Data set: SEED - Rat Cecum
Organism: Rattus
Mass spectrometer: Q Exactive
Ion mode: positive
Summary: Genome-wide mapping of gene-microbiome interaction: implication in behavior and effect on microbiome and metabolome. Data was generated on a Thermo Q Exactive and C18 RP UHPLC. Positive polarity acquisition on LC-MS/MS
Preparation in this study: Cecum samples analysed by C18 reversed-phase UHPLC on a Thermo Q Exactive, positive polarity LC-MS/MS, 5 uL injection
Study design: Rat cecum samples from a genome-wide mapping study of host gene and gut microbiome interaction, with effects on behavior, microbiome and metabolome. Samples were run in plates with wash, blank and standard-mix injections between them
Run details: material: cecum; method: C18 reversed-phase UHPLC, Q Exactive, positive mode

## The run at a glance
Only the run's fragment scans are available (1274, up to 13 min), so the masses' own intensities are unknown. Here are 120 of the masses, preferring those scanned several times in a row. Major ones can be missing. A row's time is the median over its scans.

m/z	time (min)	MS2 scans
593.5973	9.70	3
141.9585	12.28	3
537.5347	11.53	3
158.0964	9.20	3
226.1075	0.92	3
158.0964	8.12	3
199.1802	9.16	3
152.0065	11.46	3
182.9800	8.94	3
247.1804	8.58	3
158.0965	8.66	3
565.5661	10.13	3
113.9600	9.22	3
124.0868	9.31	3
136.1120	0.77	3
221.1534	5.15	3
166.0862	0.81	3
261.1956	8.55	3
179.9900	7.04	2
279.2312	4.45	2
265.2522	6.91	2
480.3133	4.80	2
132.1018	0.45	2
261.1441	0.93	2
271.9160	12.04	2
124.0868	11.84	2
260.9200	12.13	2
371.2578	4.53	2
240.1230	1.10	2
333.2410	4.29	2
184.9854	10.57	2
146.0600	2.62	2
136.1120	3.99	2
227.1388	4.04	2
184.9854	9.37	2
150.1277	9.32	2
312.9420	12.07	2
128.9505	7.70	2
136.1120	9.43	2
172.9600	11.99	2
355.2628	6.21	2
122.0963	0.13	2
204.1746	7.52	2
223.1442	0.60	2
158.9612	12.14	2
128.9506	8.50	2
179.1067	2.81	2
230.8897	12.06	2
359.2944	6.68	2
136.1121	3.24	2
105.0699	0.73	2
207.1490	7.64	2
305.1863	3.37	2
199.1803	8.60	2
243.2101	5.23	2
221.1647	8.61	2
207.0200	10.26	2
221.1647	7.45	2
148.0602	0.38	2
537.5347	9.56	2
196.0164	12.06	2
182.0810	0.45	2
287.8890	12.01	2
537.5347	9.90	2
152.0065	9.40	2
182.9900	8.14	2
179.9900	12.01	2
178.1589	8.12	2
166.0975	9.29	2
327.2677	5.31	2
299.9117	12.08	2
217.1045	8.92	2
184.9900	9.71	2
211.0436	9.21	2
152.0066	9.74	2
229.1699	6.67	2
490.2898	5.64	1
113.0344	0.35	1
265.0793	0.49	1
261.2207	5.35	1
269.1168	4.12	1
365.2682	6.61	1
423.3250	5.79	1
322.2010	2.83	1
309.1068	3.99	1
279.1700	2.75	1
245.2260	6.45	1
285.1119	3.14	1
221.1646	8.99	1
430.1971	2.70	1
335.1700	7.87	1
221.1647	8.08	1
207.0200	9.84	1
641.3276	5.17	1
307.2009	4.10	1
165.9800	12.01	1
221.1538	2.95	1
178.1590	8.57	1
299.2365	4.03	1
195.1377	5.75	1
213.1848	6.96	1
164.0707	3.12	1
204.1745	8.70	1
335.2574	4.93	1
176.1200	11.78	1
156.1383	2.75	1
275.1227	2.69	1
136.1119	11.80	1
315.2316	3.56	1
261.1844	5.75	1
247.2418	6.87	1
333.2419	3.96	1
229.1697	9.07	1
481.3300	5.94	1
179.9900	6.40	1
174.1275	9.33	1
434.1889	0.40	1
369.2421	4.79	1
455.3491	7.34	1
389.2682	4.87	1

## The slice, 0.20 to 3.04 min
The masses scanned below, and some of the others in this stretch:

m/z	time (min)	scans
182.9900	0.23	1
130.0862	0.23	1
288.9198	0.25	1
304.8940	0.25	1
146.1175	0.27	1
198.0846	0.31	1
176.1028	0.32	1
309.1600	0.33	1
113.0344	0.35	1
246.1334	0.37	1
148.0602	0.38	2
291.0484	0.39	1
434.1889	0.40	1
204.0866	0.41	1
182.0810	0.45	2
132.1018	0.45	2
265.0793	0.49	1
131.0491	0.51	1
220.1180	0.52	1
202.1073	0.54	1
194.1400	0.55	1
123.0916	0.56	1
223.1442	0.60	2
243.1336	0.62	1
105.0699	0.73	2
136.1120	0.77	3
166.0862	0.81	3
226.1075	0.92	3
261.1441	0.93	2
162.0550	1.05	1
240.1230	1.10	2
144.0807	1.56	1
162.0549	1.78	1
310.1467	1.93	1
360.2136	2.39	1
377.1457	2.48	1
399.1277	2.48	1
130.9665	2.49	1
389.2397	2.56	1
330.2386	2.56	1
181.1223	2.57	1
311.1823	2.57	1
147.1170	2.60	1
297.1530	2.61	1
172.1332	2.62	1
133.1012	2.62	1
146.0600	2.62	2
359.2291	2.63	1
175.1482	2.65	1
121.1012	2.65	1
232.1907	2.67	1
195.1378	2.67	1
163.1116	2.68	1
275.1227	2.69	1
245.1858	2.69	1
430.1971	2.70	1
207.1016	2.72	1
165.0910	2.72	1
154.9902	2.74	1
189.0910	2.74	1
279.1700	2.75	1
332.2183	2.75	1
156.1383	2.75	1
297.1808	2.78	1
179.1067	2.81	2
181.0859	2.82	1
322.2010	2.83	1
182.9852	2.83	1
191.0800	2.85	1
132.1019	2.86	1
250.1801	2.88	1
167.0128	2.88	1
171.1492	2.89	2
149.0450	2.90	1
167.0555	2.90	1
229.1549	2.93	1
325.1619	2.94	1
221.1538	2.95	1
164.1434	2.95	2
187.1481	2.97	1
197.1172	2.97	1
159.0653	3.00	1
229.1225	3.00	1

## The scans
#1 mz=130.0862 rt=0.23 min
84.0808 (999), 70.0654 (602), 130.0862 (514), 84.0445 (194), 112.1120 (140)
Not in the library, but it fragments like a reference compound (CCNC(CC(=O)O)C(=O)O) offset by -31.9898 = -O2. That gives C6H11NO2 ([M+H]+). Most simply two oxygens fewer, position undetermined. Treat the relationship as a lead only.
Peak formulas, by exact mass: 70.0654 C4H8N+ (C2H4O2 lost); 84.0808 C5H10N+ (CH2O2 lost); 130.0862 C6H12NO2+ precursor

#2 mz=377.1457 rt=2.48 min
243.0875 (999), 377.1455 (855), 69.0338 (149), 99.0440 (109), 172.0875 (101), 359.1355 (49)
Putatively Riboflavin (C17H20N4O6, [M+H]+): Cc1cc2nc3c(=O)[nH]c(=O)nc-3n(CC(O)C(O)C(O)CO)c2cc1C. Compound class: Organoheterocyclic compounds / Pteridines and derivatives.
Peak formulas, by exact mass: 69.0338 C4H5O+; 99.0440 C5H7O2+; 172.0875 C10H10N3+; 243.0875 C12H11N4O2+ (C5H10O4 lost); 359.1355 C17H19N4O5+ (H2O lost); 377.1455 C17H21N4O6+ precursor

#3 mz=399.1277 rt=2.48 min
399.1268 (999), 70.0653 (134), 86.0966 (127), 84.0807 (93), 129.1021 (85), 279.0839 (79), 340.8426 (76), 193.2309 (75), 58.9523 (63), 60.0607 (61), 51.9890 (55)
Appears at about the same time as scan 2, and together they fit one molecule, C17H20N4O6, as [M+H]+ there and [M+Na]+ here. [M+Na]+ of C17H20N4O6, probably Riboflavin, Cc1cc2nc3c(=O)[nH]c(=O)nc-3n(CC(O)C(O)C(O)CO)c2cc1C. A better scan would help confirm this. (p = 0.77).
Chance of each structure for C17H20N4O6 [M+Na]+: 0.77 Riboflavin, Cc1cc2nc3c(=O)[nH]c(=O)nc-3n(CC(O)C(O)C(O)CO)c2cc1C; 0.23 none of these
Peak formulas, by exact mass: 70.0653 C4H8N+; 84.0807 C5H10N+; 86.0966 C5H12N+; 129.1021 C6H13N2O+; 399.1268 C17H20N4NaO6+ precursor

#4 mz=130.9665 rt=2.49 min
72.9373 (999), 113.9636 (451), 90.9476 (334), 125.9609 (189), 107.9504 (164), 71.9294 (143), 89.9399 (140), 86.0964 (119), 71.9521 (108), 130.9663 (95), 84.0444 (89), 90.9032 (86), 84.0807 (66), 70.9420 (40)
Likely inorganic or metal-containing ion. (p = 0.80)

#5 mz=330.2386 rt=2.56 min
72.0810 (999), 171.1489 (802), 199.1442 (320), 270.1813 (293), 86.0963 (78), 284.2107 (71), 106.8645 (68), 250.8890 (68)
Likely formula C16H31N3O4 ([M+H]+, ion C16H32N3O4+). (p = 0.96).
Chance of each structure for C16H31N3O4 [M+H]+: 0.29 Val-Val-Leu, CC(C)CC(NC(=O)C(NC(=O)C(N)C(C)C)C(C)C)C(=O)O; 0.18 Val-Val-Ile, CCC(C)C(NC(=O)C(NC(=O)C(N)C(C)C)C(C)C)C(=O)O; 0.53 none of these
Peak formulas, by exact mass: 72.0810 C4H10N+; 86.0963 C5H12N+; 171.1489 C9H19N2O+ (C7H13NO3 lost); 199.1442 C10H19N2O2+ (C6H13NO2 lost); 270.1813 C13H24N3O3+ (C3H8O lost)

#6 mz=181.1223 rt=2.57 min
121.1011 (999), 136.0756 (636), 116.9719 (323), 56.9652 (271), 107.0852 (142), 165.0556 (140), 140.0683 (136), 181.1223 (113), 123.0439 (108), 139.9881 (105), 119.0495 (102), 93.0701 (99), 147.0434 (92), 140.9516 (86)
Likely formula C11H16O2 ([M+H]+, ion C11H17O2+). Much of the strong signal is not assigned to this ion.

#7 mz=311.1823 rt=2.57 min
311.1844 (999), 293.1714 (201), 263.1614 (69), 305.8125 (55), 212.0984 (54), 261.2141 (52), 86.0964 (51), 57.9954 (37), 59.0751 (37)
Mass differences fit H2O to 293.1714. Low-mass fragments fit 86.0964 C5H12N+. Possible markers: 86.0964 (leucine or isoleucine immonium).

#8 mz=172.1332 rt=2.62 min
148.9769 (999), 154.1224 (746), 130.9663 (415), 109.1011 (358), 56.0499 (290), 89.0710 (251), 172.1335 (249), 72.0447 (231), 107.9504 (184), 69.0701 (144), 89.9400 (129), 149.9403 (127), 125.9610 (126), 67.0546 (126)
Ion formula C9H18NO2+; adduct and structure open. (p = 1.00).
Peak formulas, by exact mass: 56.0499 C3H6N+ (C6H12O2 lost); 67.0546 C5H7+ (C4H11NO2 lost); 69.0701 C5H9+ (C4H9NO2 lost); 72.0447 C3H6NO+ (C6H12O lost); 109.1011 C8H13+ (CH5NO2 lost); 154.1224 C9H16NO+ (H2O lost); 172.1335 C9H18NO2+ precursor

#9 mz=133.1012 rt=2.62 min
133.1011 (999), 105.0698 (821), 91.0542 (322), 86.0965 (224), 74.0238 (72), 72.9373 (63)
Mass differences fit C2H4 to 105.0698, C3H6 to 91.0542. Low-mass fragments fit 105.0698 C8H9+, 91.0542 C7H7+. Possible markers: 91.0542 (benzyl or tropylium).

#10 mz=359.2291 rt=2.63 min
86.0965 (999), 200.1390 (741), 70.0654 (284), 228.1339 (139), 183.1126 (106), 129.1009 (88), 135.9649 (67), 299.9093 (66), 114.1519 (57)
[M+H]+ of C16H30N4O5; a weak lead is Asn-Ile-Leu, CCC(C)C(NC(=O)C(N)CC(N)=O)C(=O)NC(CC(C)C)C(=O)O or something close to it. (p = 0.51). Likely class: Polypeptides.
Peak formulas, by exact mass: 70.0654 C4H8N+; 86.0965 C5H12N+; 183.1126 C9H15N2O2+ (C7H16N2O3 lost); 200.1390 C9H18N3O2+ (C7H13NO3 lost); 228.1339 C10H18N3O3+ (C6H13NO2 lost)

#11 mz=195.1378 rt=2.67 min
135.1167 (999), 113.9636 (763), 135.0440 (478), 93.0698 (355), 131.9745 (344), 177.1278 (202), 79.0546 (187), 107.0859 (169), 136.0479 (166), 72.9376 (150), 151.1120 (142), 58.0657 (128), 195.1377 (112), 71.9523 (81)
Likely formula C12H18O2 ([M+H]+, ion C12H19O2+). (p = 0.78).
Chance of each structure for C12H18O2 [M+H]+: 0.41 C=C(C)C1CC=C(C)C(OC(C)=O)C1; 0.59 none of these
Peak formulas, by exact mass: 79.0546 C6H7+ (C6H12O2 lost); 93.0698 C7H9+ (C5H10O2 lost); 107.0859 C8H11+ (C4H8O2 lost); 135.1167 C10H15+ (C2H4O2 lost); 151.1120 C10H15O+ (C2H4O lost); 177.1278 C12H17O+ (H2O lost); 195.1377 C12H19O2+ precursor

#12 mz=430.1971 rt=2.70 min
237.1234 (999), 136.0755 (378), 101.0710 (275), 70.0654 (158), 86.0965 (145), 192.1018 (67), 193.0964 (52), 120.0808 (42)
[M+H]+ of C22H27N3O6; probably Thr-Tyr-Phe, CC(O)C(N)C(=O)NC(Cc1ccc(O)cc1)C(=O)NC(Cc1ccccc1)C(=O)O or a near isomer. (p = 0.73).
Peak formulas, by exact mass: 70.0654 C4H8N+; 86.0965 C5H12N+; 101.0710 C4H9N2O+; 120.0808 C8H10N+; 136.0755 C8H10NO+; 192.1018 C11H14NO2+; 193.0964 C10H13N2O2+; 237.1234 C12H17N2O3+ (C10H11NO3 lost)

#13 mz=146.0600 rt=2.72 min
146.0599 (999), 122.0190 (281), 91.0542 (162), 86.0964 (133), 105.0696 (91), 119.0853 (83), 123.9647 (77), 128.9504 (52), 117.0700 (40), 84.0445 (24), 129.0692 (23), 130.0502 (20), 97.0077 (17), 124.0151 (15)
Best ion formula, uncertain: C9H8NO+.

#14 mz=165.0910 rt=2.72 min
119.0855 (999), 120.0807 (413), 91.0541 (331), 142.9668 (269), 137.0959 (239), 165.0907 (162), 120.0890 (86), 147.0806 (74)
Mass differences fit CO to 137.0959, CH2O2 to 119.0855. Low-mass fragments fit 137.0959 C9H13O+, 120.0807 C8H10N+, 119.0855 C9H11+, 91.0541 C7H7+. Possible markers: 120.0807 (phenylalanine immonium), 91.0541 (benzyl or tropylium).

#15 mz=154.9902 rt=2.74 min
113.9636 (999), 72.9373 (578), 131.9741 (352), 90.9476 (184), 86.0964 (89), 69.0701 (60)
Likely inorganic or metal-containing ion. (p = 0.80)

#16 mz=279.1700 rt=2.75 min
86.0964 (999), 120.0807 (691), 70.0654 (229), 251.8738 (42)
[M+H]+ of C15H22N2O3; a weak lead is H-Leu-Phe-OH, CC(C)CC(N)C(=O)NC(Cc1ccccc1)C(=O)O or something close to it. (p = 0.51). Likely class: Carboxylic acids and derivatives.
Peak formulas, by exact mass: 70.0654 C4H8N+; 86.0964 C5H12N+ (C10H11NO3 lost); 120.0807 C8H10N+ (C7H13NO3 lost)

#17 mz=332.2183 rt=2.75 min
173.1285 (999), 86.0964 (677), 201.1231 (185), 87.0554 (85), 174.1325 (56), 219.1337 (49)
Likely formula C15H29N3O5 ([M+H]+, ion C15H30N3O5+). (p = 0.98). Likely class: Carboxylic acids and derivatives.
Chance of each structure for C15H29N3O5 [M+H]+: 0.16 Ser-Ile-Ile, CCC(C)C(NC(=O)C(NC(=O)C(N)CO)C(C)CC)C(=O)O; 0.10 Ser-Ile-Leu, CCC(C)C(NC(=O)C(N)CO)C(=O)NC(CC(C)C)C(=O)O; 0.04 Ser-Leu-Leu, CC(C)CC(NC(=O)C(CC(C)C)NC(=O)C(N)CO)C(=O)O; 0.04 Ser-Leu-Ile, CCC(C)C(NC(=O)C(CC(C)C)NC(=O)C(N)CO)C(=O)O; 0.66 none of these
Peak formulas, by exact mass: 86.0964 C5H12N+; 87.0554 C3H7N2O+; 173.1285 C8H17N2O2+ (C7H13NO3 lost); 201.1231 C9H17N2O3+ (C6H13NO2 lost); 219.1337 C9H19N2O4+ (C6H11NO lost)

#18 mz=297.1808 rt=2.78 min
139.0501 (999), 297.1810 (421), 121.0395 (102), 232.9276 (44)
Likely formula C15H24N2O4 ([M+H]+, ion C15H25N2O4+). A better scan would help confirm this. (p = 0.77).
Chance of each structure for C15H24N2O4 [M+H]+: 0.10 CCOC(=O)c1cnn(C)c1COC1CCCC(OC)C1; 0.90 none of these
Peak formulas, by exact mass: 121.0395 C6H5N2O+ (C9H20O3 lost); 139.0501 C6H7N2O2+ (C9H18O2 lost); 297.1810 C15H25N2O4+ precursor

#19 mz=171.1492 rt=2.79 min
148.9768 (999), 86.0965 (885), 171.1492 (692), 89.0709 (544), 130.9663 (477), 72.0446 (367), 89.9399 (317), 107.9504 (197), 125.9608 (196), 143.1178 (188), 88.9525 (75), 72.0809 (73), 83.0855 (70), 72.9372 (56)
Best ion formula, uncertain: C9H19N2O+.

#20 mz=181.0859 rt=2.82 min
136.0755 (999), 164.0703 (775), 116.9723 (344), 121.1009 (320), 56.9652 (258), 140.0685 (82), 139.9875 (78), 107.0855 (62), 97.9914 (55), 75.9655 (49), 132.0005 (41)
Best ion formula, uncertain: C10H13O3+. A better scan would help confirm this. Much of the strong signal is not assigned to this ion.

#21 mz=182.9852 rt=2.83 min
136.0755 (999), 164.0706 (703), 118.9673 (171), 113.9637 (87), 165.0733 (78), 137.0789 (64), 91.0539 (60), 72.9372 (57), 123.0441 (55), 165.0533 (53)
Likely inorganic or metal-containing ion. A better scan would help confirm this. (p = 0.78)

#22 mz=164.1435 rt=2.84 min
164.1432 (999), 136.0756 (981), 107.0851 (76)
Ion formula C11H18N+; adduct and structure open.

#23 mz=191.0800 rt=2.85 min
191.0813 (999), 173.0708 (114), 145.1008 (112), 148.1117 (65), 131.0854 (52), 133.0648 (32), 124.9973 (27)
Unassigned.

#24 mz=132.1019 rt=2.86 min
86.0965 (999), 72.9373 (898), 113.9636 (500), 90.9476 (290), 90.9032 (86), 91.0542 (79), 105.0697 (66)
Likely formula C6H13NO2 ([M+H]+, ion C6H14NO2+). Much of the strong signal is not assigned to this ion.

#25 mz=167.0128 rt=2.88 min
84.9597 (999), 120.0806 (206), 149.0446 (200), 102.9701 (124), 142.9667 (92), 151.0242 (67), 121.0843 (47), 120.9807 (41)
Probably not a sample metabolite as such: calcium adduct ion, CaC5H7N2O2+. (p = 0.86)

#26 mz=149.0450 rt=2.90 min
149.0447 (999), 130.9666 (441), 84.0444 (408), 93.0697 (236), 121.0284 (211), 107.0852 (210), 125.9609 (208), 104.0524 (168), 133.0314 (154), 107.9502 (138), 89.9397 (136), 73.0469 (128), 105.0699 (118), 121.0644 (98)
Best ion formula, uncertain: C6H5N4O+. This ion alone may not settle the call.

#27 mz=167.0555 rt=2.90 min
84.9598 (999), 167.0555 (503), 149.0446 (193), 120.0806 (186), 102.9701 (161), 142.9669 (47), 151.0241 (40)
Best ion formula, uncertain: C6H7N4O2+. A better scan would help confirm this. Much of the strong signal is not assigned to this ion.

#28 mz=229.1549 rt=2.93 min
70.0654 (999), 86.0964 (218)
Best ion formula, uncertain: C11H21N2O3+. (p = 0.51). Likely class: Carboxylic acids and derivatives.
Chance of each structure for C11H20N2O3 [M+H]+: 0.37 Pro-ile, CCC(C)C(NC(=O)C1CCCN1)C(=O)O; 0.63 none of these
Peak formulas, by exact mass: 70.0654 C4H8N+ (C7H13NO3 lost); 86.0964 C5H12N+ (C6H9NO3 lost)

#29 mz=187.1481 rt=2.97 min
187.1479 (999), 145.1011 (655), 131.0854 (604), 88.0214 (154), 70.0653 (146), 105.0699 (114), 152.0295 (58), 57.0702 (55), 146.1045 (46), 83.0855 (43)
Mass differences fit C3H6 to 145.1011, C4H8 to 131.0854. Low-mass fragments fit 145.1011 C11H13+, 131.0854 C10H11+, 105.0699 C8H9+, 83.0855 C6H11+, 57.0702 C4H9+.

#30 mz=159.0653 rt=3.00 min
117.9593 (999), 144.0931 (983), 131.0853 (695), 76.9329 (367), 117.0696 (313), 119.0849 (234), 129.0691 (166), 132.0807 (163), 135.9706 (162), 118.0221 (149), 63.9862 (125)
Best ion formula, uncertain: C7H11O4+. A better scan would help confirm this.

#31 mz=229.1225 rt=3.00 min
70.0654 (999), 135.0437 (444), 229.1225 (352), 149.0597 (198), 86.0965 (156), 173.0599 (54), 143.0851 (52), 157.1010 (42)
Low-mass fragments fit 143.0851 C11H11+, 86.0965 C5H12N+, 70.0654 C4H8N+. Possible markers: 86.0965 (leucine or isoleucine immonium), 70.0654 (proline immonium).

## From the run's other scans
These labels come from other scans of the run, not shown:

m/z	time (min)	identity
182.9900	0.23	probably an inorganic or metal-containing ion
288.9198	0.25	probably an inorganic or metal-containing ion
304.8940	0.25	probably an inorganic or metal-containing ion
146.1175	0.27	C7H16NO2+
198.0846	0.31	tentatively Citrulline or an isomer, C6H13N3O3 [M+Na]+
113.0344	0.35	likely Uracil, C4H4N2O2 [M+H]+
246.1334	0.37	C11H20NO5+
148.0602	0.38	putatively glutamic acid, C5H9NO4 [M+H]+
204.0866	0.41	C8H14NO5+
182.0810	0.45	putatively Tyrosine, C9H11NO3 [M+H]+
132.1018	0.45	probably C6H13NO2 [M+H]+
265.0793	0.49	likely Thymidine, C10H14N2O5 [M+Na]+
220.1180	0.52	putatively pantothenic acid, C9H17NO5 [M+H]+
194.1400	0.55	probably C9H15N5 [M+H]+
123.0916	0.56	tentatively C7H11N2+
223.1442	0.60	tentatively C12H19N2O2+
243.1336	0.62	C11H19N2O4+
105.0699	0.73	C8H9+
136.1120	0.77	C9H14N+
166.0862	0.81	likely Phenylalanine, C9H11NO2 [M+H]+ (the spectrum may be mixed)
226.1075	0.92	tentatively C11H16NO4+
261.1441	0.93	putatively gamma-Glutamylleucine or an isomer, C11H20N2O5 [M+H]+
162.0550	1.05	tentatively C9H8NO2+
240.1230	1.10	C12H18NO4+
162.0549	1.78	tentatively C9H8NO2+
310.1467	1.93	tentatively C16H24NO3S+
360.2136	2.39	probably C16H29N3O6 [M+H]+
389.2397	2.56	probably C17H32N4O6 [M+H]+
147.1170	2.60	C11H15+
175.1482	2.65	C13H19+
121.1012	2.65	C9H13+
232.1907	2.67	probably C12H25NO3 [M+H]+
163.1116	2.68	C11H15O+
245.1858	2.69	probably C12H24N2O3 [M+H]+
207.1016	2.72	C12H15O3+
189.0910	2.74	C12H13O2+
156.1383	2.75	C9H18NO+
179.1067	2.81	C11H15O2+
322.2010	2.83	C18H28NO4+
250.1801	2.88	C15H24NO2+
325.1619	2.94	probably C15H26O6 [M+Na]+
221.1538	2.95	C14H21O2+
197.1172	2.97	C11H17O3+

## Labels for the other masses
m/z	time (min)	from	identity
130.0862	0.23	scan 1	probably C6H11NO2 [M+H]+
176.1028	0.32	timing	probably [M+H]+ of the molecule that gives 198.0846 (tentatively Citrulline or an isomer)
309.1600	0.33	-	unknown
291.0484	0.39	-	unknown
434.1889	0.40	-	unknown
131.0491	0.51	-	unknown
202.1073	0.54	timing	probably [M+H-H2O]+ of the molecule that gives 220.1180 (putatively pantothenic acid)
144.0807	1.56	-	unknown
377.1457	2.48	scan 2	putatively Riboflavin, C17H20N4O6 [M+H]+
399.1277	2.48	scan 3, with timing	probably [M+Na]+ of the molecule that gives 377.1457 (putatively Riboflavin)
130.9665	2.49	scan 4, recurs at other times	probably an inorganic or metal-containing ion (perhaps background, or a peak's tail)
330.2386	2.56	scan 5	probably C16H31N3O4 [M+H]+
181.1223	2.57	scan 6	probably C11H16O2 [M+H]+ (the spectrum may be mixed)
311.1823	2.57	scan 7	unknown
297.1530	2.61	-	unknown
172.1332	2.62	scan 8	C9H18NO2+
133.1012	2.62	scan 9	unknown
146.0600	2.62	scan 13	tentatively C9H8NO+
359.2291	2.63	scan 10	tentatively Asn-Ile-Leu or an isomer, C16H30N4O5 [M+H]+
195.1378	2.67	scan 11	probably C12H18O2 [M+H]+
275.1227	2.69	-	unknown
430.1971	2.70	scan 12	likely Thr-Tyr-Phe or an isomer, C22H27N3O6 [M+H]+
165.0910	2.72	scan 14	unknown
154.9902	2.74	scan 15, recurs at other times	probably an inorganic or metal-containing ion (perhaps background, or a peak's tail)
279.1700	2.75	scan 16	tentatively H-Leu-Phe-OH or an isomer, C15H22N2O3 [M+H]+
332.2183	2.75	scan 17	probably C15H29N3O5 [M+H]+
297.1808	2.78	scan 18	probably C15H24N2O4 [M+H]+
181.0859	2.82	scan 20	tentatively C10H13O3+ (the spectrum may be mixed)
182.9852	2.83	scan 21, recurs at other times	probably an inorganic or metal-containing ion (perhaps background, or a peak's tail)
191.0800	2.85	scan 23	unknown
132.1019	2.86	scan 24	probably C6H13NO2 [M+H]+ (the spectrum may be mixed)
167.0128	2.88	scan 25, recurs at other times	probably a calcium adduct ion (perhaps background, or a peak's tail)
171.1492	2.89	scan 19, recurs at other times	tentatively C9H19N2O+ (perhaps background, or a peak's tail)
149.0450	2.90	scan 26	tentatively C6H5N4O+
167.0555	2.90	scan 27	tentatively C6H7N4O2+ (the spectrum may be mixed)
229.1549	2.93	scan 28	tentatively C11H21N2O3+
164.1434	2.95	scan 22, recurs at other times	probably C11H18N+ (perhaps background, or a peak's tail)
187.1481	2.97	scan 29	unknown
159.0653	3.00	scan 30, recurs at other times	tentatively C7H11O4+ (perhaps background, or a peak's tail)
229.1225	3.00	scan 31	unknown

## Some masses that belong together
- At 0.31 min, 2 masses probably come from one molecule, tentatively Citrulline or an isomer (C6H13N3O3): 198.0846 [M+Na]+ and 176.1028 [M+H]+.
- At 0.52 min, 2 masses probably come from one molecule, putatively pantothenic acid (C9H17NO5): 220.1180 [M+H]+ and 202.1073 [M+H-H2O]+.
- At 2.48 min, 2 masses probably come from one molecule, putatively Riboflavin (C17H20N4O6): 377.1457 [M+H]+ and 399.1277 [M+Na]+.